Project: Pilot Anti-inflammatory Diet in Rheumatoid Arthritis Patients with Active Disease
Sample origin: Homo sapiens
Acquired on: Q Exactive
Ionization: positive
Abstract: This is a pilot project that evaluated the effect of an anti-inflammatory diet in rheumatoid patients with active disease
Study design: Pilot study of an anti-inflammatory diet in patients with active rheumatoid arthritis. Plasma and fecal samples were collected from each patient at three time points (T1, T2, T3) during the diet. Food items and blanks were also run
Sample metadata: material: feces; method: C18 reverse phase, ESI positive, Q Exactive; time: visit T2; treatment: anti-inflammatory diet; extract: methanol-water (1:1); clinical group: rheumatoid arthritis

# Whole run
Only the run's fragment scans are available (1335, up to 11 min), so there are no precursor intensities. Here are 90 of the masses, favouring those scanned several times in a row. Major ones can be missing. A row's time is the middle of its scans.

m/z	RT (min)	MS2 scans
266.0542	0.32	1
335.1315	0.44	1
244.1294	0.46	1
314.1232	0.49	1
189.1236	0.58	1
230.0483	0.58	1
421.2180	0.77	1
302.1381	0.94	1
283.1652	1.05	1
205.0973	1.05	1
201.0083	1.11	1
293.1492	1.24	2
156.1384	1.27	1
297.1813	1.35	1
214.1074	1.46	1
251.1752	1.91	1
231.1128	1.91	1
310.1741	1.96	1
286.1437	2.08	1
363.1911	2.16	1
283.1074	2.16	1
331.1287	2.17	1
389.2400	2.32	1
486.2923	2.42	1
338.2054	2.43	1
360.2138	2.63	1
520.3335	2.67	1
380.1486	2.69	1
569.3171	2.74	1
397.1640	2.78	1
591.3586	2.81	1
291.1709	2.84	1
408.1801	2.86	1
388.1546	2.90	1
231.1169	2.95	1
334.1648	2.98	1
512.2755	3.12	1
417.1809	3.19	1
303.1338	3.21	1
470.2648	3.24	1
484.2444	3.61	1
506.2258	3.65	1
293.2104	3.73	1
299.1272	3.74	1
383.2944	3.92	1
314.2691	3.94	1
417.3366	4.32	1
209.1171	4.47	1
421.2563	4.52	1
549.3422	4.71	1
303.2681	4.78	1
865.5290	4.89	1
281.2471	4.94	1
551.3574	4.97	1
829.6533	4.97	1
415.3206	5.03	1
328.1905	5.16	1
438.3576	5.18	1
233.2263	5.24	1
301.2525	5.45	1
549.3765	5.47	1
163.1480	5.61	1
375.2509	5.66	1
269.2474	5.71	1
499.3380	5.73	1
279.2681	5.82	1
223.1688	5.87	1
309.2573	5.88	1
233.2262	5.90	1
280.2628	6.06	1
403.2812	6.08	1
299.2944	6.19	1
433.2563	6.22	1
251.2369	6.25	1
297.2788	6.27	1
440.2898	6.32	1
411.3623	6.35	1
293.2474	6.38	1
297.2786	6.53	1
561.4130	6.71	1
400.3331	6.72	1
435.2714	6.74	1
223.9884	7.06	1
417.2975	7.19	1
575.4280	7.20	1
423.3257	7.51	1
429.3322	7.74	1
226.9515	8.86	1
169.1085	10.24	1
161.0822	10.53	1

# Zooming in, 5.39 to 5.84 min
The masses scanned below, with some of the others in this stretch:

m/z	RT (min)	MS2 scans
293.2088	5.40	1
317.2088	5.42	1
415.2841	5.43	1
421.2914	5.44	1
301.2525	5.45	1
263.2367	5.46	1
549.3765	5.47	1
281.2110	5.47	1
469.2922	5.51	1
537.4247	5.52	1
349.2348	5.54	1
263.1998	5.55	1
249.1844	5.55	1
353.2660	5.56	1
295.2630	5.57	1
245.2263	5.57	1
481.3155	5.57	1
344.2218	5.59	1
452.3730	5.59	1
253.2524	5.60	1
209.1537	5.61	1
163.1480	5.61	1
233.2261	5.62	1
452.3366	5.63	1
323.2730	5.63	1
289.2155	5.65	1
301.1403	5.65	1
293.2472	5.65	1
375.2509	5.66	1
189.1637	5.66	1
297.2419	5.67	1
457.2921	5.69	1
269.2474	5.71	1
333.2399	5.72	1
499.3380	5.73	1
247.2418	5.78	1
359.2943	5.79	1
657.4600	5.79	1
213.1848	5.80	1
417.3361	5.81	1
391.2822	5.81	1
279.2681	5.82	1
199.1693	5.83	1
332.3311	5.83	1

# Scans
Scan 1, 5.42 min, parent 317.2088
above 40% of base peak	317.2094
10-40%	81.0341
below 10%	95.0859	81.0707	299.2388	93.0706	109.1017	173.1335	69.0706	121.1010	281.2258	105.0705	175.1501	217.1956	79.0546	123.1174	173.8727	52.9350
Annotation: C18H30NaO3+; most likely C18H30O3 as [M+Na]+. No structure assigned. This scan alone may not settle the call. (p = 0.80).
Peaks:
- 317.2094 precursor
- 217.1956 C16H25+
- 173.1335 C13H17+
- 123.1174 C9H15+
- 121.1010 C9H13+
- 109.1017 C8H13+
- 105.0705 C8H9+
- 95.0859 C7H11+
- 93.0706 C7H9+
- 81.0707 C6H9+
- 81.0341 C5H5O+
- 79.0546 C6H7+
- 69.0706 C5H9+

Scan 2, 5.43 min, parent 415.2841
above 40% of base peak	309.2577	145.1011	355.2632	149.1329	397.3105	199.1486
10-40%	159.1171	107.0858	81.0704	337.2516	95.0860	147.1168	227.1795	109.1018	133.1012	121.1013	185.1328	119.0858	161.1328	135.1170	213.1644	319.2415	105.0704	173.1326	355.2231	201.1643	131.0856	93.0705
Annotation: Best ion formula, uncertain: C26H39O4+. (p = 0.70).
Peaks:
- 355.2632 C24H35O2+
- 319.2415 C24H31+
- 309.2577 C23H33+
- 227.1795 C17H23+
- 213.1644 C16H21+
- 201.1643 C15H21+
- 199.1486 C15H19+
- 185.1328 C14H17+
- 173.1326 C13H17+
- 161.1328 C12H17+
- 159.1171 C12H15+
- 149.1329 C11H17+
- 147.1168 C11H15+
- 145.1011 C11H13+
- 135.1170 C10H15+
- 133.1012 C10H13+
- 131.0856 C10H11+
- 121.1013 C9H13+
- 119.0858 C9H11+
- 109.1018 C8H13+
- 107.0858 C8H11+
- 105.0704 C8H9+
- 95.0860 C7H11+
- 93.0705 C7H9+
- 81.0704 C6H9+
Ranked candidates for C26H40O5 [M+H-H2O]+:
- CC(=O)OC1CCC2(C)C(CCC3C2CC(=O)C2(C)C(C(C)CCC(=O)O)CCC32)C1 (0.21)
- none of these (0.79)

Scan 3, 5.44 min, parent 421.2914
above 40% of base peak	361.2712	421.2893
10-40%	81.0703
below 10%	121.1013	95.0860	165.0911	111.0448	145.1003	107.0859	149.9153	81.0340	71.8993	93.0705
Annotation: Best ion formula, uncertain: C23H42NaO5+.
Peaks:
- 421.2893 precursor
- 361.2712 C21H38NaO3+
- 165.0911 C10H13O2+
- 121.1013 C9H13+
- 111.0448 C6H7O2+
- 107.0859 C8H11+
- 95.0860 C7H11+
- 93.0705 C7H9+
- 81.0703 C6H9+
- 81.0340 C5H5O+

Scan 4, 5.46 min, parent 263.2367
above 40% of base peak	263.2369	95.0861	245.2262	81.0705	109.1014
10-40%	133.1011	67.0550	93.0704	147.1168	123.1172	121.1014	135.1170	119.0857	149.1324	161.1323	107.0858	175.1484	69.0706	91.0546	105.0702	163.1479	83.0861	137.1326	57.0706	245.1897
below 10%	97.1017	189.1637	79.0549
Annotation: Composition C18H31O+; not identified further. (p = 1.00). Likely class: Fatty Acyls.
Peaks:
- 263.2369 precursor
- 245.2262 C18H29+
- 189.1637 C14H21+
- 175.1484 C13H19+
- 163.1479 C12H19+
- 161.1323 C12H17+
- 149.1324 C11H17+
- 147.1168 C11H15+
- 137.1326 C10H17+
- 135.1170 C10H15+
- 133.1011 C10H13+
- 123.1172 C9H15+
- 121.1014 C9H13+
- 119.0857 C9H11+
- 109.1014 C8H13+
- 107.0858 C8H11+
- 105.0702 C8H9+
- 97.1017 C7H13+
- 95.0861 C7H11+
- 93.0704 C7H9+
- 91.0546 C7H7+
- 83.0861 C6H11+
- 81.0705 C6H9+
- 79.0549 C6H7+
- 69.0706 C5H9+
- 67.0550 C5H7+
- 57.0706 C4H9+

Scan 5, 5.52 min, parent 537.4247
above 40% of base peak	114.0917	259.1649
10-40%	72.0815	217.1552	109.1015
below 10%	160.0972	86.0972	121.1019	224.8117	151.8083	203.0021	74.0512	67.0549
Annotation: Fragments with one fitting formula: 160.0972 C7H14NO3+, 121.1019 C9H13+, 114.0917 C6H12NO+, 109.1015 C8H13+, 86.0972 C5H12N+, 72.0815 C4H10N+. Formula candidates: C31H57N2O5+ 0.44. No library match.

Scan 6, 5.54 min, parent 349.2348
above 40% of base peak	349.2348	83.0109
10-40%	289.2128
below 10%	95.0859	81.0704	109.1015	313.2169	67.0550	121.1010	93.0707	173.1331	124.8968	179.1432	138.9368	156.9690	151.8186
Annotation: Best ion formula, uncertain: C19H34NaO4+. (p = 0.76).
Peaks:
- 349.2348 precursor
- 179.1432 C12H19O+
- 173.1331 C13H17+
- 121.1010 C9H13+
- 109.1015 C8H13+
- 95.0859 C7H11+
- 93.0707 C7H9+
- 83.0109 C2H4NaO2+
- 81.0704 C6H9+
- 67.0550 C5H7+

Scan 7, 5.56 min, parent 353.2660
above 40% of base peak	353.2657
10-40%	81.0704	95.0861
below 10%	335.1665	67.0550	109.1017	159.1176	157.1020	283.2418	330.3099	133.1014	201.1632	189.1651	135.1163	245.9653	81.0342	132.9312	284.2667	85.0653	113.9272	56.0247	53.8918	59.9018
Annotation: Fragments with one fitting formula: 133.1014 C10H13+, 109.1017 C8H13+, 95.0861 C7H11+, 85.0653 C5H9O+, 81.0704 C6H9+, 81.0342 C5H5O+, 67.0550 C5H7+. No formula scored well. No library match.

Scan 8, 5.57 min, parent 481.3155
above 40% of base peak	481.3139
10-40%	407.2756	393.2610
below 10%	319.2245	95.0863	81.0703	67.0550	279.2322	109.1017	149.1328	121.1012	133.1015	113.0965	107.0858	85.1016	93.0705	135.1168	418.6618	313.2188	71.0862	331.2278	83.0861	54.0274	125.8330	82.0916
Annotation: Fragments with one fitting formula: 149.1328 C11H17+, 135.1168 C10H15+, 133.1015 C10H13+, 121.1012 C9H13+, 113.0965 C7H13O+, 109.1017 C8H13+, 107.0858 C8H11+, 95.0863 C7H11+, 93.0705 C7H9+, 85.1016 C6H13+, 83.0861 C6H11+, 81.0703 C6H9+, 71.0862 C5H11+, 67.0550 C5H7+. No formula scored well. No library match.

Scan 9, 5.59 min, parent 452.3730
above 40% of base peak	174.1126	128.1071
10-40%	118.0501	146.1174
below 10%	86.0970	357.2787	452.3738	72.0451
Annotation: Best ion formula, uncertain: C27H50NO4+. This scan alone may not settle the call. (p = 0.87).
Peaks:
- 452.3738 precursor
- 357.2787 C24H37O2+
- 174.1126 C8H16NO3+

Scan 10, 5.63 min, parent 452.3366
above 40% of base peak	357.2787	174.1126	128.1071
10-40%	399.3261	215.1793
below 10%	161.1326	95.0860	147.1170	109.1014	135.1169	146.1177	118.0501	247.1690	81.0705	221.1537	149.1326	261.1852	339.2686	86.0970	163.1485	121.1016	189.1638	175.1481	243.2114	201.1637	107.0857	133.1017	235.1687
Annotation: Best ion formula, uncertain: C26H46NO5+. (p = 0.65). Likely class: Steroids and steroid derivatives.
Peaks:
- 357.2787 C24H37O2+
- 339.2686 C24H35O+
- 261.1852 C17H25O2+
- 247.1690 C16H23O2+
- 243.2114 C18H27+
- 221.1537 C14H21O2+
- 215.1793 C16H23+
- 201.1637 C15H21+
- 189.1638 C14H21+
- 175.1481 C13H19+
- 174.1126 C8H16NO3+
- 163.1485 C12H19+
- 161.1326 C12H17+
- 149.1326 C11H17+
- 147.1170 C11H15+
- 135.1169 C10H15+
- 133.1017 C10H13+
- 121.1016 C9H13+
- 109.1014 C8H13+
- 107.0857 C8H11+
- 95.0860 C7H11+
- 81.0705 C6H9+

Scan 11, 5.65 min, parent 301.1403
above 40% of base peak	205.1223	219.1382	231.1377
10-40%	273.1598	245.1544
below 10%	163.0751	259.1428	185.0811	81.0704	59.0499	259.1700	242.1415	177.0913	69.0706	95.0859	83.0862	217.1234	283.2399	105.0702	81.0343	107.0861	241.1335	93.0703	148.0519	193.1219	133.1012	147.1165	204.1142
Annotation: Best ion formula, uncertain: C16H22NaO4+. This scan alone may not settle the call. (p = 0.79).
Peaks:
- 231.1377 C15H19O2+
- 219.1382 C14H19O2+
- 217.1234 C14H17O2+
- 205.1223 C13H17O2+
- 193.1219 C12H17O2+
- 185.0811 C9H13O4+
- 177.0913 C11H13O2+
- 163.0751 C10H11O2+
- 133.1012 C10H13+
- 107.0861 C8H11+
- 105.0702 C8H9+
- 95.0859 C7H11+
- 93.0703 C7H9+
- 83.0862 C6H11+
- 81.0704 C6H9+
- 81.0343 C5H5O+
- 69.0706 C5H9+
- 59.0499 C3H7O+

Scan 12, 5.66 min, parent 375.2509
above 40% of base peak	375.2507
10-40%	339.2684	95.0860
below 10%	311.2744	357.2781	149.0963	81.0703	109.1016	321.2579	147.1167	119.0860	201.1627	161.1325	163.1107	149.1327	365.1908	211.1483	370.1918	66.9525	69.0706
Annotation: Fragments with one fitting formula: 161.1325 C12H17+, 149.1327 C11H17+, 149.0963 C10H13O+, 147.1167 C11H15+, 119.0860 C9H11+, 109.1016 C8H13+, 95.0860 C7H11+, 81.0703 C6H9+, 69.0706 C5H9+. No formula scored well. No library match.

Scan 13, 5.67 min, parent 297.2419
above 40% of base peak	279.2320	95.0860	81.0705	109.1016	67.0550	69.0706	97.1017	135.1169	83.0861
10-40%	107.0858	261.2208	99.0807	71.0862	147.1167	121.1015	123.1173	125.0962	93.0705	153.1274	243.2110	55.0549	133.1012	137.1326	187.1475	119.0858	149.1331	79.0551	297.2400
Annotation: A weak lead: FA 18:1;O2, C18H34O4, [M+H-H2O]+. (p = 0.54).
Peaks:
- 297.2400 precursor
- 279.2320 C18H31O2+
- 261.2208 C18H29O+
- 243.2110 C18H27+
- 153.1274 C10H17O+
- 149.1331 C11H17+
- 147.1167 C11H15+
- 137.1326 C10H17+
- 135.1169 C10H15+
- 133.1012 C10H13+
- 125.0962 C8H13O+
- 123.1173 C9H15+
- 121.1015 C9H13+
- 119.0858 C9H11+
- 109.1016 C8H13+
- 107.0858 C8H11+
- 99.0807 C6H11O+
- 97.1017 C7H13+
- 95.0860 C7H11+
- 93.0705 C7H9+
- 83.0861 C6H11+
- 81.0705 C6H9+
- 79.0551 C6H7+
- 71.0862 C5H11+
- 69.0706 C5H9+
- 67.0550 C5H7+
- 55.0549 C4H7+

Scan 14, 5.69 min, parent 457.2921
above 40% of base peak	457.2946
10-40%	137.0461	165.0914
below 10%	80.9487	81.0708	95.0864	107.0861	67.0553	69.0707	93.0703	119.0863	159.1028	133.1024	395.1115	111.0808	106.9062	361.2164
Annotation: C26H42NaO5+; most likely C26H42O5 as [M+Na]+. No structure assigned. This scan alone may not settle the call. (p = 0.79).
Peaks:
- 457.2946 precursor
- 165.0914 C10H13O2+
- 159.1028 C8H15O3+
- 133.1024 C10H13+
- 119.0863 C9H11+
- 111.0808 C7H11O+
- 107.0861 C8H11+
- 95.0864 C7H11+
- 93.0703 C7H9+
- 81.0708 C6H9+
- 69.0707 C5H9+
- 67.0553 C5H7+

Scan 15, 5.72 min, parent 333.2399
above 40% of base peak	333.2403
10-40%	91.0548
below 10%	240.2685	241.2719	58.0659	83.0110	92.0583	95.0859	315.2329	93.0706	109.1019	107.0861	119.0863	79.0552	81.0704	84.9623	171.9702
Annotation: Composition C19H34NaO3+; not identified further. Another ion of the same compound would help confirm this.

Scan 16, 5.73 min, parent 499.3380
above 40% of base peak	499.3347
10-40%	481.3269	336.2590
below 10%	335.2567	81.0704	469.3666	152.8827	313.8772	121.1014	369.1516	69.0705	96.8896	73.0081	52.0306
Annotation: Fragments with one fitting formula: 121.1014 C9H13+, 81.0704 C6H9+, 69.0705 C5H9+. No formula scored well. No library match.

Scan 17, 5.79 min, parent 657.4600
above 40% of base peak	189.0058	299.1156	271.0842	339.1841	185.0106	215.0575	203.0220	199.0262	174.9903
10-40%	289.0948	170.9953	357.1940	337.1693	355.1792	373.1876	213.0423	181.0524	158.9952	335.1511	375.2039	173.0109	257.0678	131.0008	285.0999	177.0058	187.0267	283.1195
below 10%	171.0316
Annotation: Formula candidates: C35H66N2O7P+ 0.52. Top candidate: [M+H]+ of C35H65N2O7P. If C35H66N2O7P+: fragments: 375.2039 C17H32N2O5P+, 357.1940 C17H30N2O4P+, 355.1792 C17H28N2O4P+, 339.1841 C17H28N2O3P+, 299.1156 C13H20N2O4P+, 289.0948 C11H18N2O5P+, 285.0999 C12H18N2O4P+, 271.0842 C11H16N2O4P+, 213.0423 C8H10N2O3P+, 203.0220 C6H8N2O4P+, 199.0262 C7H8N2O3P+, 189.0058 C5H6N2O4P+, 187.0267 C6H8N2O3P+, 185.0106 C6H6N2O3P+, 177.0058 C4H6N2O4P+, 174.9903 C4H4N2O4P+, 173.0109 C5H6N2O3P+, 170.9953 C5H4N2O3P+, 158.9952 C4H4N2O3P+. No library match.

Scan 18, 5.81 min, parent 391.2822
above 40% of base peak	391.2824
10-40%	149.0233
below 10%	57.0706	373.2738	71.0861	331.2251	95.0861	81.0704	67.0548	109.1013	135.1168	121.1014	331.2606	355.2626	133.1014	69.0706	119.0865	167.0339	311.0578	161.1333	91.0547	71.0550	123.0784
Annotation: Best ion formula, uncertain: C22H40NaO4+. (p = 0.75).
Peaks:
- 391.2824 precursor
- 331.2606 C20H36NaO2+
- 331.2251 C19H32NaO3+
- 161.1333 C12H17+
- 135.1168 C10H15+
- 133.1014 C10H13+
- 123.0784 C6H12NaO+
- 121.1014 C9H13+
- 119.0865 C9H11+
- 109.1013 C8H13+
- 95.0861 C7H11+
- 91.0547 C7H7+
- 81.0704 C6H9+
- 71.0861 C5H11+
- 69.0706 C5H9+
- 67.0548 C5H7+
- 57.0706 C4H9+

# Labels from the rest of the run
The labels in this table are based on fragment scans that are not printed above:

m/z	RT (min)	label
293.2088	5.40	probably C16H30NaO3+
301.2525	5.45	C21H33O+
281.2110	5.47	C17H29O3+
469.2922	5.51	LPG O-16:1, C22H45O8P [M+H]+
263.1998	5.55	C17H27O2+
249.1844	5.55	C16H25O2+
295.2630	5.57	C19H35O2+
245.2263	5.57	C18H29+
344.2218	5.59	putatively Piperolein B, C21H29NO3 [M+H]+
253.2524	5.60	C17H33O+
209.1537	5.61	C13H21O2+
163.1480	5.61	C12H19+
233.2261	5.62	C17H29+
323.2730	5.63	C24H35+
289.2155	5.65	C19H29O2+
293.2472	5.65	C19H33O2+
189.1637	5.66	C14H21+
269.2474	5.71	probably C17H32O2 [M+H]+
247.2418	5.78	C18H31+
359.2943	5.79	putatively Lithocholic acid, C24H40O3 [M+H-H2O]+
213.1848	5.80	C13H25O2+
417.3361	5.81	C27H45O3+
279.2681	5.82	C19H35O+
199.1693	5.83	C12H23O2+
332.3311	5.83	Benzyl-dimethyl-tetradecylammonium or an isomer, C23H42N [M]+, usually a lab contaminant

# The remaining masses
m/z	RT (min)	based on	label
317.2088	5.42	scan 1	probably C18H30O3 [M+Na]+
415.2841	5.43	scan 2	tentatively C26H39O4+
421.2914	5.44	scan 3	tentatively C23H42NaO5+
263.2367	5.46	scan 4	C18H31O+
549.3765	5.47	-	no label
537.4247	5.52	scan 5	no label
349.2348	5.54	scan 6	tentatively C19H34NaO4+
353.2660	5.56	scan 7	no label
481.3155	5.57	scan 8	no label
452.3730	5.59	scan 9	tentatively C27H50NO4+
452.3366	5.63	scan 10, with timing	probably [M+NH4]+ of the molecule that gives 457.2921 (C26H42O5)
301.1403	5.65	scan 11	tentatively C16H22NaO4+
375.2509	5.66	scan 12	no label
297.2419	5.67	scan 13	tentatively FA 18:1;O2, C18H34O4 [M+H-H2O]+
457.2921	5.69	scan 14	probably C26H42O5 [M+Na]+
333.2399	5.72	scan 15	probably C19H34NaO3+
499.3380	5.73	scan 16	no label
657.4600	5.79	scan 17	no label
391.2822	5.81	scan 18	tentatively C22H40NaO4+

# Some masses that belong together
- At 5.69 min, 2 masses probably come from one molecule, C26H42O5: 457.2921 [M+Na]+ and 452.3366 [M+NH4]+.